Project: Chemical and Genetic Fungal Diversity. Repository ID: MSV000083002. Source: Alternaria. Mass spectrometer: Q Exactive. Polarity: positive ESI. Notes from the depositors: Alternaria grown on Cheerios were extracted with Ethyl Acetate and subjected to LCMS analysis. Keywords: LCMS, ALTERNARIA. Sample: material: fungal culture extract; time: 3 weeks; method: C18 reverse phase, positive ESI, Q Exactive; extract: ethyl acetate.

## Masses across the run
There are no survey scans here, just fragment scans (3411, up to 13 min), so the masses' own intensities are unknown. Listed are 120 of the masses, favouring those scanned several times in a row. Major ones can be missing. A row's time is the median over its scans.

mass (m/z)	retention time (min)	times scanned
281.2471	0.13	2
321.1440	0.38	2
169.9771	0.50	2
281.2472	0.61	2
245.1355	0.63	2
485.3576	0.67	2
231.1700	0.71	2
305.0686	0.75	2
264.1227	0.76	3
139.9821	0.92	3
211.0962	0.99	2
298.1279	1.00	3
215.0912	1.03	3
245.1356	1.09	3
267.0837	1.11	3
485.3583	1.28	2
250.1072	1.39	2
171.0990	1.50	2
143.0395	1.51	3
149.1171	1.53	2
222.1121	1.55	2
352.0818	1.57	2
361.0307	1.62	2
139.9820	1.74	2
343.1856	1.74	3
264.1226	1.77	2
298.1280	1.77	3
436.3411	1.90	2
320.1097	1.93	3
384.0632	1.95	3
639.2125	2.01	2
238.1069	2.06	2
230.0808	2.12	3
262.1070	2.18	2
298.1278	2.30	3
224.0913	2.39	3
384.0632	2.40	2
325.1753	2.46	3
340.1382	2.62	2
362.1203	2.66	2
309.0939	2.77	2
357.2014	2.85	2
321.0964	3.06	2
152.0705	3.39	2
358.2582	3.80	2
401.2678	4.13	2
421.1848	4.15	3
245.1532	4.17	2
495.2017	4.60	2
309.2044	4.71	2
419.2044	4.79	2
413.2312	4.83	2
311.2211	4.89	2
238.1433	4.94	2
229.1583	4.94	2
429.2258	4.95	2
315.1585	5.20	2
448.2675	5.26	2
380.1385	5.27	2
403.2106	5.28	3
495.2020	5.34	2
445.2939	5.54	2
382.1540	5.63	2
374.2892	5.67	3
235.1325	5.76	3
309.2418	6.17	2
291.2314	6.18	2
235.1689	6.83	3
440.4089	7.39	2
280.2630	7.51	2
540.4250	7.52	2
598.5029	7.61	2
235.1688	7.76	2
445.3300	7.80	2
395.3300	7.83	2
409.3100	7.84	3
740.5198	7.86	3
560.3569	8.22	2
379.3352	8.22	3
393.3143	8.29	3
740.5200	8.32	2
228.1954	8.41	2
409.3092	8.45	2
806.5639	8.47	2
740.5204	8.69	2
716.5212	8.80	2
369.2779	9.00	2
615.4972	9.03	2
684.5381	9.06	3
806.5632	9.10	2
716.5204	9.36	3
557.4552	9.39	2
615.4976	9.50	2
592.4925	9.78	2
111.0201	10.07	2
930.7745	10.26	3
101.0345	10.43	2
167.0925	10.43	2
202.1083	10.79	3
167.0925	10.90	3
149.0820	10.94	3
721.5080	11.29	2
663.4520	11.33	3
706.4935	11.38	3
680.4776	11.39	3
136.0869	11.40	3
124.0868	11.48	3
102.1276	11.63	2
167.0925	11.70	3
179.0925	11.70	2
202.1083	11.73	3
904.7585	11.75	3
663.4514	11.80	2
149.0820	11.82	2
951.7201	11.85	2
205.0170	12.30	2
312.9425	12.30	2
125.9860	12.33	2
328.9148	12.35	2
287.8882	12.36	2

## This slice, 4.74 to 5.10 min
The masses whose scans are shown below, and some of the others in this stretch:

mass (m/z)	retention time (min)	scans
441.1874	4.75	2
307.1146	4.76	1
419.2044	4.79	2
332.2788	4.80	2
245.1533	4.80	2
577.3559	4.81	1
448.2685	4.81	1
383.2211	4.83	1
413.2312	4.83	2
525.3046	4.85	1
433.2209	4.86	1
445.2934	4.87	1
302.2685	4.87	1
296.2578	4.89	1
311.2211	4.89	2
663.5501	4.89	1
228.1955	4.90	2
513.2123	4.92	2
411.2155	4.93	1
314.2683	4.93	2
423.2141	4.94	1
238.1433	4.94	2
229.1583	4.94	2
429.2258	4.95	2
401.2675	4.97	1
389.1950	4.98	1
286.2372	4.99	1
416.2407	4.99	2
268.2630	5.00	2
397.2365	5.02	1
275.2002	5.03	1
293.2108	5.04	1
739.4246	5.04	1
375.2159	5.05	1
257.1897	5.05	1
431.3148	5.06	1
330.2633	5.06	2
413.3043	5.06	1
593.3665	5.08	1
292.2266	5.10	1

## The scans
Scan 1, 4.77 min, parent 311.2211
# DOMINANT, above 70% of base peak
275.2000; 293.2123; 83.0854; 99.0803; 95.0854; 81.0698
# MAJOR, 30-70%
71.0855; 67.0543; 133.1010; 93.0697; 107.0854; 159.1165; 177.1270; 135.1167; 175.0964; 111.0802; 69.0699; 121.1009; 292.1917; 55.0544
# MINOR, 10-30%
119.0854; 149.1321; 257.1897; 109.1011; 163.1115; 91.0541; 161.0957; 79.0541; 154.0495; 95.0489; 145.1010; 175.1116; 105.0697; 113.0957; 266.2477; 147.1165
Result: The ion is C18H31O4+.
Peak formulas, by exact mass: 55.0544: C4H7+; 67.0543: C5H7+; 69.0699: C5H9+; 71.0855: C5H11+; 79.0541: C6H7+; 81.0698: C6H9+; 83.0854: C6H11+; 91.0541: C7H7+; 93.0697: C7H9+; 95.0489: C6H7O+; 95.0854: C7H11+; 99.0803: C6H11O+; 105.0697: C8H9+; 107.0854: C8H11+; 109.1011: C8H13+; 111.0802: C7H11O+; 113.0957: C7H13O+; 119.0854: C9H11+; 133.1010: C10H13+; 135.1167: C10H15+; 145.1010: C11H13+; 147.1165: C11H15+; 149.1321: C11H17+; 159.1165: C12H15+; 161.0957: C11H13O+; 163.1115: C11H15O+; 175.0964: C8H15O4+; 177.1270: C12H17O+; 257.1897: C18H25O+ (loss of 3 H2O); 275.2000: C18H27O2+ (loss of 2 H2O)

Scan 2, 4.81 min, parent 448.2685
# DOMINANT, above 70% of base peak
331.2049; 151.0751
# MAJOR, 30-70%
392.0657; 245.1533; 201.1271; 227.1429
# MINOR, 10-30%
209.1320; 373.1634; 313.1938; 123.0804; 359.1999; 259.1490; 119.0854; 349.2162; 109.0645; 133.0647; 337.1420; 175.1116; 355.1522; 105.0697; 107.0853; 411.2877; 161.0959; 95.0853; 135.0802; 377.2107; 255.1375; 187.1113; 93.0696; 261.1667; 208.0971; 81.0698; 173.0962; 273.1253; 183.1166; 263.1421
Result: The ion is C25H38NO6+.
Peak formulas, by exact mass: 81.0698: C6H9+; 93.0696: C7H9+; 95.0853: C7H11+; 105.0697: C8H9+; 107.0853: C8H11+; 109.0645: C7H9O+; 119.0854: C9H11+; 123.0804: C8H11O+; 133.0647: C9H9O+; 135.0802: C9H11O+; 151.0751: C9H11O2+; 161.0959: C11H13O+; 173.0962: C12H13O+; 175.1116: C12H15O+; 183.1166: C14H15+; 187.1113: C13H15O+; 201.1271: C14H17O+; 208.0971: C11H14NO3+; 209.1320: C16H17+; 227.1429: C16H19O+; 245.1533: C16H21O2+; 255.1375: C17H19O2+; 313.1938: C24H25+; 331.2049: C24H27O+; 349.2162: C24H29O2+; 359.1999: C25H27O2+; 377.2107: C25H29O3+

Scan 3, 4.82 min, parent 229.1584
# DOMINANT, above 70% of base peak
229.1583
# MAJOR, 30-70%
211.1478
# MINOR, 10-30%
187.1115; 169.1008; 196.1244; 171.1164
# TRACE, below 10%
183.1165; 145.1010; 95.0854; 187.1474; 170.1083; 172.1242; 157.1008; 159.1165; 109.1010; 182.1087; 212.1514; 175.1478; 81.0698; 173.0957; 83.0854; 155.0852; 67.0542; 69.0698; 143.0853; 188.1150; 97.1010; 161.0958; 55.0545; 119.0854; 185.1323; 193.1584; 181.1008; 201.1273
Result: The ion is C16H21O+.
Peak formulas, by exact mass: 55.0545: C4H7+; 67.0542: C5H7+; 69.0698: C5H9+; 81.0698: C6H9+; 83.0854: C6H11+; 95.0854: C7H11+; 97.1010: C7H13+; 109.1010: C8H13+; 119.0854: C9H11+; 143.0853: C11H11+ (loss of C5H10O); 145.1010: C11H13+ (loss of C5H8O); 155.0852: C12H11+ (loss of C4H10O); 157.1008: C12H13+ (loss of C4H8O); 159.1165: C12H15+ (loss of C4H6O); 161.0958: C11H13O+ (loss of C5H8); 169.1008: C13H13+ (loss of C3H8O); 170.1083: C13H14+•; 171.1164: C13H15+ (loss of C3H6O); 172.1242: C13H16+•; 173.0957: C12H13O+ (loss of C4H8); 175.1478: C13H19+ (loss of C3H2O); 181.1008: C14H13+; 183.1165: C14H15+ (loss of C2H6O); 185.1323: C14H17+ (loss of C2H4O); 187.1115: C13H15O+ (loss of C3H6); 187.1474: C14H19+ (loss of C2H2O); 196.1244: C15H16+•; 201.1273: C14H17O+ (loss of C2H4); 211.1478: C16H19+ (loss of H2O); 229.1583: C16H21O+ precursor

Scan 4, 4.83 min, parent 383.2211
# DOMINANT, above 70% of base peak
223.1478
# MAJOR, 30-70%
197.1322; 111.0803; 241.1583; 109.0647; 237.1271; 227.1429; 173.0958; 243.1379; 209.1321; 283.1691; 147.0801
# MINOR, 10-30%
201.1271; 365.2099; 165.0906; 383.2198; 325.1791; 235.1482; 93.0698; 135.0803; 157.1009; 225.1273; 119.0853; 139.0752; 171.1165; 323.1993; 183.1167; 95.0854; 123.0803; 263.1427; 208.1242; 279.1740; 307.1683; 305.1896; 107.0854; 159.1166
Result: The ion is C24H31O4+.
Peak formulas, by exact mass: 93.0698: C7H9+; 95.0854: C7H11+; 107.0854: C8H11+; 109.0647: C7H9O+; 111.0803: C7H11O+; 119.0853: C9H11+; 123.0803: C8H11O+; 135.0803: C9H11O+; 139.0752: C8H11O2+; 147.0801: C10H11O+; 157.1009: C12H13+; 159.1166: C12H15+; 165.0906: C10H13O2+; 171.1165: C13H15+; 173.0958: C12H13O+; 183.1167: C14H15+; 197.1322: C15H17+; 201.1271: C14H17O+; 208.1242: C16H16+•; 209.1321: C16H17+; 223.1478: C17H19+; 225.1273: C16H17O+; 227.1429: C16H19O+; 235.1482: C18H19+; 237.1271: C17H17O+; 241.1583: C17H21O+; 243.1379: C16H19O2+; 263.1427: C19H19O+; 279.1740: C20H23O+; 283.1691: C19H23O2+; 305.1896: C22H25O+ (loss of C2H6O3); 307.1683: C21H23O2+ (loss of C3H8O2); 323.1993: C22H27O2+ (loss of C2H4O2); 325.1791: C21H25O3+ (loss of C3H6O); 365.2099: C24H29O3+ (loss of H2O); 383.2198: C24H31O4+ precursor

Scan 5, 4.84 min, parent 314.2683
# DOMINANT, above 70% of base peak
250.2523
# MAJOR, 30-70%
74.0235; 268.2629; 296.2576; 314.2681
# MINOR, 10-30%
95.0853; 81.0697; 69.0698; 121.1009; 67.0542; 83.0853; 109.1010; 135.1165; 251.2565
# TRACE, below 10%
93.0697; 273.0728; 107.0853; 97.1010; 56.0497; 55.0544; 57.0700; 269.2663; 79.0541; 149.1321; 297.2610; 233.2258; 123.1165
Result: The ion is C18H36NO3+.
Peak formulas, by exact mass: 55.0544: C4H7+; 56.0497: C3H6N+; 57.0700: C4H9+; 67.0542: C5H7+; 69.0698: C5H9+; 74.0235: C2H4NO2+; 79.0541: C6H7+; 81.0697: C6H9+; 83.0853: C6H11+; 93.0697: C7H9+; 95.0853: C7H11+; 97.1010: C7H13+; 107.0853: C8H11+; 109.1010: C8H13+; 123.1165: C9H15+; 135.1165: C10H15+; 149.1321: C11H17+; 233.2258: C17H29+; 250.2523: C17H32N+ (loss of CH2O2 + H2O); 268.2629: C17H34NO+ (loss of CH2O2); 296.2576: C18H34NO2+ (loss of H2O); 314.2681: C18H36NO3+ precursor

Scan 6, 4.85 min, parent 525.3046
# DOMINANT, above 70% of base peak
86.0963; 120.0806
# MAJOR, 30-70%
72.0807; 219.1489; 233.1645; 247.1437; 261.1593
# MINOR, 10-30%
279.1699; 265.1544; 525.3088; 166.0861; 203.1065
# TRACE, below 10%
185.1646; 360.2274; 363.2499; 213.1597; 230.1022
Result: Likely formula C29H40N4O5 ([M+H]+, ion C29H41N4O5+).
Peak formulas, by exact mass: 72.0807: C4H10N+; 86.0963: C5H12N+; 120.0806: C8H10N+; 166.0861: C9H12NO2+; 185.1646: C10H21N2O+; 203.1065: C13H15O2+; 213.1597: C11H21N2O2+; 219.1489: C13H19N2O+; 230.1022: C10H16NO5+; 233.1645: C14H21N2O+; 247.1437: C14H19N2O2+; 261.1593: C15H21N2O2+; 265.1544: C14H21N2O3+; 279.1699: C15H23N2O3+; 360.2274: C20H30N3O3+; 525.3088: C29H41N4O5+ precursor

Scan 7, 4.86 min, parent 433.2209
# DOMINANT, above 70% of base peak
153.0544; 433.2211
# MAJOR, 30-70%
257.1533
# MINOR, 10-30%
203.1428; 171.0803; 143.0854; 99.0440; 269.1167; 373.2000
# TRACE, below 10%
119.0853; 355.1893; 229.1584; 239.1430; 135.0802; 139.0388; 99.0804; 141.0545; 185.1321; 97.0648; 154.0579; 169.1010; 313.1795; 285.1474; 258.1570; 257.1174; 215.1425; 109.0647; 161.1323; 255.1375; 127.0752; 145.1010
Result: Likely formula C24H32O7 ([M+H]+, ion C24H33O7+).
Peak formulas, by exact mass: 97.0648: C6H9O+; 99.0440: C5H7O2+; 99.0804: C6H11O+; 109.0647: C7H9O+; 119.0853: C9H11+; 127.0752: C7H11O2+; 135.0802: C9H11O+; 139.0388: C7H7O3+; 141.0545: C7H9O3+; 143.0854: C11H11+; 145.1010: C11H13+; 153.0544: C8H9O3+; 161.1323: C12H17+; 169.1010: C13H13+; 171.0803: C12H11O+; 185.1321: C14H17+; 203.1428: C14H19O+; 215.1425: C15H19O+; 229.1584: C16H21O+; 239.1430: C17H19O+; 255.1375: C17H19O2+; 257.1174: C16H17O3+; 257.1533: C17H21O2+; 269.1167: C17H17O3+; 285.1474: C18H21O3+; 313.1795: C20H25O3+; 355.1893: C22H27O4+ (loss of C2H6O3); 373.2000: C22H29O5+ (loss of C2H4O2); 433.2211: C24H33O7+ precursor

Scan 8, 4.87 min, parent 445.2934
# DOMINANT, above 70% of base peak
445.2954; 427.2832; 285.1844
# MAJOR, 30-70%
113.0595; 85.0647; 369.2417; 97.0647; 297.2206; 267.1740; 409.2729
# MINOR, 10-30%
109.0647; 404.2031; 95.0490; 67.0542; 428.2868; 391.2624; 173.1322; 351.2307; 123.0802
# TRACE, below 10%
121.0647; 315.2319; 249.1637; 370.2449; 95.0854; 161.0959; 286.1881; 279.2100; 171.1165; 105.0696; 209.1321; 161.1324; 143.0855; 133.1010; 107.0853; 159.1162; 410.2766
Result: The ion is C27H41O5+.
Peak formulas, by exact mass: 67.0542: C5H7+; 85.0647: C5H9O+; 95.0490: C6H7O+; 95.0854: C7H11+; 97.0647: C6H9O+; 105.0696: C8H9+; 107.0853: C8H11+; 109.0647: C7H9O+; 113.0595: C6H9O2+; 121.0647: C8H9O+; 123.0802: C8H11O+; 133.1010: C10H13+; 143.0855: C11H11+; 159.1162: C12H15+; 161.0959: C11H13O+; 161.1324: C12H17+; 171.1165: C13H15+; 173.1322: C13H17+; 209.1321: C16H17+; 267.1740: C19H23O+; 279.2100: C21H27+; 285.1844: C19H25O2+; 297.2206: C21H29O+; 315.2319: C21H31O2+; 351.2307: C24H31O2+; 369.2417: C24H33O3+ (loss of C3H8O2); 391.2624: C27H35O2+ (loss of 3 H2O); 409.2729: C27H37O3+ (loss of 2 H2O); 427.2832: C27H39O4+ (loss of H2O); 445.2954: C27H41O5+ precursor

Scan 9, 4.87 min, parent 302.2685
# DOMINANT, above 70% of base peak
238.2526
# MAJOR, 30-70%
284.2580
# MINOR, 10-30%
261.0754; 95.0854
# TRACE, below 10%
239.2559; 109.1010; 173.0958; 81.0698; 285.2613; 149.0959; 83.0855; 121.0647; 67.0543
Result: Likely formula C17H35NO3 ([M+H]+, ion C17H36NO3+).
Peak formulas, by exact mass: 67.0543: C5H7+; 81.0698: C6H9+; 83.0855: C6H11+; 95.0854: C7H11+; 109.1010: C8H13+; 121.0647: C8H9O+; 149.0959: C10H13O+; 238.2526: C16H32N+ (loss of CH2O2 + H2O); 284.2580: C17H34NO2+ (loss of H2O)

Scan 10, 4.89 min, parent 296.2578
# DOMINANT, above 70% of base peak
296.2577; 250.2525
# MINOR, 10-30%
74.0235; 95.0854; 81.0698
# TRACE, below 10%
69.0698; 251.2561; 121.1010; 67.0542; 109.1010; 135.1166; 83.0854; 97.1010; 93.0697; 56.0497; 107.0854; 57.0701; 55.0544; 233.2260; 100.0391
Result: The ion is C18H34NO2+.
Peak formulas, by exact mass: 55.0544: C4H7+; 56.0497: C3H6N+; 57.0701: C4H9+; 67.0542: C5H7+; 69.0698: C5H9+; 74.0235: C2H4NO2+; 81.0698: C6H9+; 83.0854: C6H11+; 93.0697: C7H9+; 95.0854: C7H11+; 97.1010: C7H13+; 100.0391: C4H6NO2+; 107.0854: C8H11+; 109.1010: C8H13+; 135.1166: C10H15+; 233.2260: C17H29+ (loss of CH5NO2); 250.2525: C17H32N+ (loss of CH2O2); 296.2577: C18H34NO2+ precursor

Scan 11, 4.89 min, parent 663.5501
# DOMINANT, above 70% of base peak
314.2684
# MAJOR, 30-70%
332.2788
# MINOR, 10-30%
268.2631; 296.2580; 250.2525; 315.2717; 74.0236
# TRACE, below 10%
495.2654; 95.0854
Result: The ion is C36H75N2O8+.
Peak formulas, by exact mass: 74.0236: C2H4NO2+; 95.0854: C7H11+; 250.2525: C17H32N+; 268.2631: C17H34NO+; 296.2580: C18H34NO2+; 314.2684: C18H36NO3+; 332.2788: C18H38NO4+

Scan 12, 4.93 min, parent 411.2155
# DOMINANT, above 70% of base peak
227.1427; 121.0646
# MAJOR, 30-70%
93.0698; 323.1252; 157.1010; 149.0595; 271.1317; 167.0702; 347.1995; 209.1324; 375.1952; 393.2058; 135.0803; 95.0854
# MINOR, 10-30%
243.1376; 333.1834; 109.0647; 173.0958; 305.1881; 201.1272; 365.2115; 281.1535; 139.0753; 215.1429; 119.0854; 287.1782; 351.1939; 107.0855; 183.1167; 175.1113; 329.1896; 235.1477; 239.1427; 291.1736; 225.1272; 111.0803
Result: The ion is C25H31O5+.
Peak formulas, by exact mass: 93.0698: C7H9+; 95.0854: C7H11+; 107.0855: C8H11+; 109.0647: C7H9O+; 111.0803: C7H11O+; 119.0854: C9H11+; 121.0646: C8H9O+; 135.0803: C9H11O+; 139.0753: C8H11O2+; 149.0595: C9H9O2+; 157.1010: C12H13+; 167.0702: C9H11O3+; 173.0958: C12H13O+; 175.1113: C12H15O+; 183.1167: C14H15+; 201.1272: C14H17O+; 209.1324: C16H17+; 215.1429: C15H19O+; 225.1272: C16H17O+; 227.1427: C16H19O+; 235.1477: C18H19+; 239.1427: C17H19O+; 243.1376: C16H19O2+; 271.1317: C17H19O3+; 281.1535: C19H21O2+; 287.1782: C22H23+; 291.1736: C21H23O+; 329.1896: C24H25O+; 333.1834: C23H25O2+ (loss of C2H6O3); 347.1995: C24H27O2+ (loss of CH2O2 + H2O); 351.1939: C23H27O3+ (loss of C2H4O2); 365.2115: C24H29O3+ (loss of CH2O2); 375.1952: C25H27O3+ (loss of 2 H2O); 393.2058: C25H29O4+ (loss of H2O)

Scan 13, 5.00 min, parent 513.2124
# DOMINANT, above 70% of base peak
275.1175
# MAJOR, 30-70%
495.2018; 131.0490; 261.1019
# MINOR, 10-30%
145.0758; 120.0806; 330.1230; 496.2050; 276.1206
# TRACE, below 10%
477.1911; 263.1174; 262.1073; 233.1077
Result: Likely formula C29H28N4O5 ([M+H]+, ion C29H29N4O5+). Likely class: Carboxylic acids and derivatives.
Peak formulas, by exact mass: 120.0806: C8H10N+; 131.0490: C9H7O+; 145.0758: C9H9N2+; 233.1077: C16H13N2+; 261.1019: C17H13N2O+; 263.1174: C17H15N2O+; 275.1175: C18H15N2O+; 330.1230: C20H16N3O2+; 477.1911: C29H25N4O3+ (loss of 2 H2O); 495.2018: C29H27N4O4+ (loss of H2O)

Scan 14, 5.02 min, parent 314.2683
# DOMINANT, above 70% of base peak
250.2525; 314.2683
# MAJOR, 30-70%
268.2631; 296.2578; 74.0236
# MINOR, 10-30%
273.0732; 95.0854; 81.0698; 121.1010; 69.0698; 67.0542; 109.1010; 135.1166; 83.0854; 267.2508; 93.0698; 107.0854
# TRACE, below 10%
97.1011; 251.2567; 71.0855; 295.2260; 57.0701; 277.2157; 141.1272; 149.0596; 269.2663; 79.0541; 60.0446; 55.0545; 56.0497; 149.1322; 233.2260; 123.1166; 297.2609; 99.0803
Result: Likely formula C18H35NO3 ([M+H]+, ion C18H36NO3+).
Possible structures (probability): CCCCCCC=CCCCCCCCC(O)C(N)C(=O)O as [M+H]+ (in silico) (13%); Simplifungin, CCCCCCC(O)CCCCCCCCC(O)C(N)C(=O)O as [M+H-H2O]+ (5%); other (82%)
Peak formulas, by exact mass: 55.0545: C4H7+; 56.0497: C3H6N+; 57.0701: C4H9+; 60.0446: C2H6NO+; 67.0542: C5H7+; 69.0698: C5H9+; 71.0855: C5H11+; 74.0236: C2H4NO2+; 79.0541: C6H7+; 81.0698: C6H9+; 83.0854: C6H11+; 93.0698: C7H9+; 95.0854: C7H11+; 97.1011: C7H13+; 99.0803: C6H11O+; 107.0854: C8H11+; 109.1010: C8H13+; 123.1166: C9H15+; 135.1166: C10H15+; 141.1272: C9H17O+; 149.1322: C11H17+; 233.2260: C17H29+; 250.2525: C17H32N+ (loss of CH2O2 + H2O); 268.2631: C17H34NO+ (loss of CH2O2); 296.2578: C18H34NO2+ (loss of H2O); 314.2683: C18H36NO3+ precursor

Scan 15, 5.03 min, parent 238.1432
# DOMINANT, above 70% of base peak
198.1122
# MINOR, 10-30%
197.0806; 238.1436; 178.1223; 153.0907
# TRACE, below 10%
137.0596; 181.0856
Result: The ion is C13H20NO3+.
Peak formulas, by exact mass: 137.0596: C8H9O2+; 153.0907: C9H13O2+ (loss of C4H7NO); 178.1223: C11H16NO+ (loss of C2H4O2); 181.0856: C10H13O3+ (loss of C3H7N); 198.1122: C10H16NO3+ (loss of C3H4); 238.1436: C13H20NO3+ precursor

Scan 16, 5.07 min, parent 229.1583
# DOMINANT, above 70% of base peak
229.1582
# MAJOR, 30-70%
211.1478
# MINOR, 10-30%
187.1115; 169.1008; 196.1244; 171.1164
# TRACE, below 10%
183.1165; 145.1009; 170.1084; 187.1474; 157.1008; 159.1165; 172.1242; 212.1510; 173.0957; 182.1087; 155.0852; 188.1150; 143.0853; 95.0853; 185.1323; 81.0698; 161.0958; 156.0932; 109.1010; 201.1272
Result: The ion is C16H21O+.
Peak formulas, by exact mass: 81.0698: C6H9+; 95.0853: C7H11+; 109.1010: C8H13+; 143.0853: C11H11+ (loss of C5H10O); 145.1009: C11H13+ (loss of C5H8O); 155.0852: C12H11+ (loss of C4H10O); 157.1008: C12H13+ (loss of C4H8O); 159.1165: C12H15+ (loss of C4H6O); 161.0958: C11H13O+ (loss of C5H8); 169.1008: C13H13+ (loss of C3H8O); 170.1084: C13H14+•; 171.1164: C13H15+ (loss of C3H6O); 172.1242: C13H16+•; 173.0957: C12H13O+ (loss of C4H8); 183.1165: C14H15+ (loss of C2H6O); 185.1323: C14H17+ (loss of C2H4O); 187.1115: C13H15O+ (loss of C3H6); 187.1474: C14H19+ (loss of C2H2O); 196.1244: C15H16+•; 201.1272: C14H17O+ (loss of C2H4); 211.1478: C16H19+ (loss of H2O); 229.1582: C16H21O+ precursor

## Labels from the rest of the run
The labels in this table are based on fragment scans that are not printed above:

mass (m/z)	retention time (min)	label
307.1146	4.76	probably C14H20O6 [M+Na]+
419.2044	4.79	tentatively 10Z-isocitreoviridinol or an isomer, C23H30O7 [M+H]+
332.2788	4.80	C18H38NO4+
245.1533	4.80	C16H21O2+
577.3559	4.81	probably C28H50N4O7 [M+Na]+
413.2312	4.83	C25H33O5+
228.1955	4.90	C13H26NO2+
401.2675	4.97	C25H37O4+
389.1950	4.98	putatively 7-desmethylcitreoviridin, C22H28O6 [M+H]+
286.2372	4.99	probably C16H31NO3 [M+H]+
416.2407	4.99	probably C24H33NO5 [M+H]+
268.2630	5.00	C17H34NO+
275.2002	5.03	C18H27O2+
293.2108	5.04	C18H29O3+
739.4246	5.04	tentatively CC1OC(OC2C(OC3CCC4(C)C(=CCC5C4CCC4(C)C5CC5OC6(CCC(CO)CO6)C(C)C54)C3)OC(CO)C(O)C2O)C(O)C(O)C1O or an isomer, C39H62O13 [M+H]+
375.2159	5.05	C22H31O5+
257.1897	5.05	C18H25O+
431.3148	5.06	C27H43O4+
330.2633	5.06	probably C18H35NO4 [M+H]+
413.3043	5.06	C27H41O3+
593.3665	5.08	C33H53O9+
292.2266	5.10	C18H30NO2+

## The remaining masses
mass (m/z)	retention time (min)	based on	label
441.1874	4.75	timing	probably [M+Na]+ of the molecule that gives 419.2044 (tentatively 10Z-isocitreoviridinol or an isomer)
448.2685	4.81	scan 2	C25H38NO6+
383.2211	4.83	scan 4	C24H31O4+
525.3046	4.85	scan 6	probably C29H40N4O5 [M+H]+
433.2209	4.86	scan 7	probably C24H32O7 [M+H]+
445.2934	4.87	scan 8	C27H41O5+
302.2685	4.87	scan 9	probably C17H35NO3 [M+H]+
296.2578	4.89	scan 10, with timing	probably [M+H-H2O]+ of the molecule that gives 314.2683 (C18H35NO3)
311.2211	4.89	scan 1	C18H31O4+
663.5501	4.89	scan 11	C36H75N2O8+
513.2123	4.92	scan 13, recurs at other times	probably C29H28N4O5 [M+H]+ (perhaps background, or a peak's tail)
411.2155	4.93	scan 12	C25H31O5+
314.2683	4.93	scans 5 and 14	probably C18H35NO3 [M+H]+
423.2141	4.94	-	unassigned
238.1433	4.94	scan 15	C13H20NO3+
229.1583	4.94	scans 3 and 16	C16H21O+
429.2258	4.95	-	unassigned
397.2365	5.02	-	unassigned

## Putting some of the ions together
- At 4.79 min, 2 masses probably come from one molecule, tentatively 10Z-isocitreoviridinol or an isomer (C23H30O7): 419.2044 [M+H]+ and 441.1874 [M+Na]+.
- At 4.93 min, 2 masses probably come from one molecule, C18H35NO3: 314.2683 [M+H]+ and 296.2578 [M+H-H2O]+.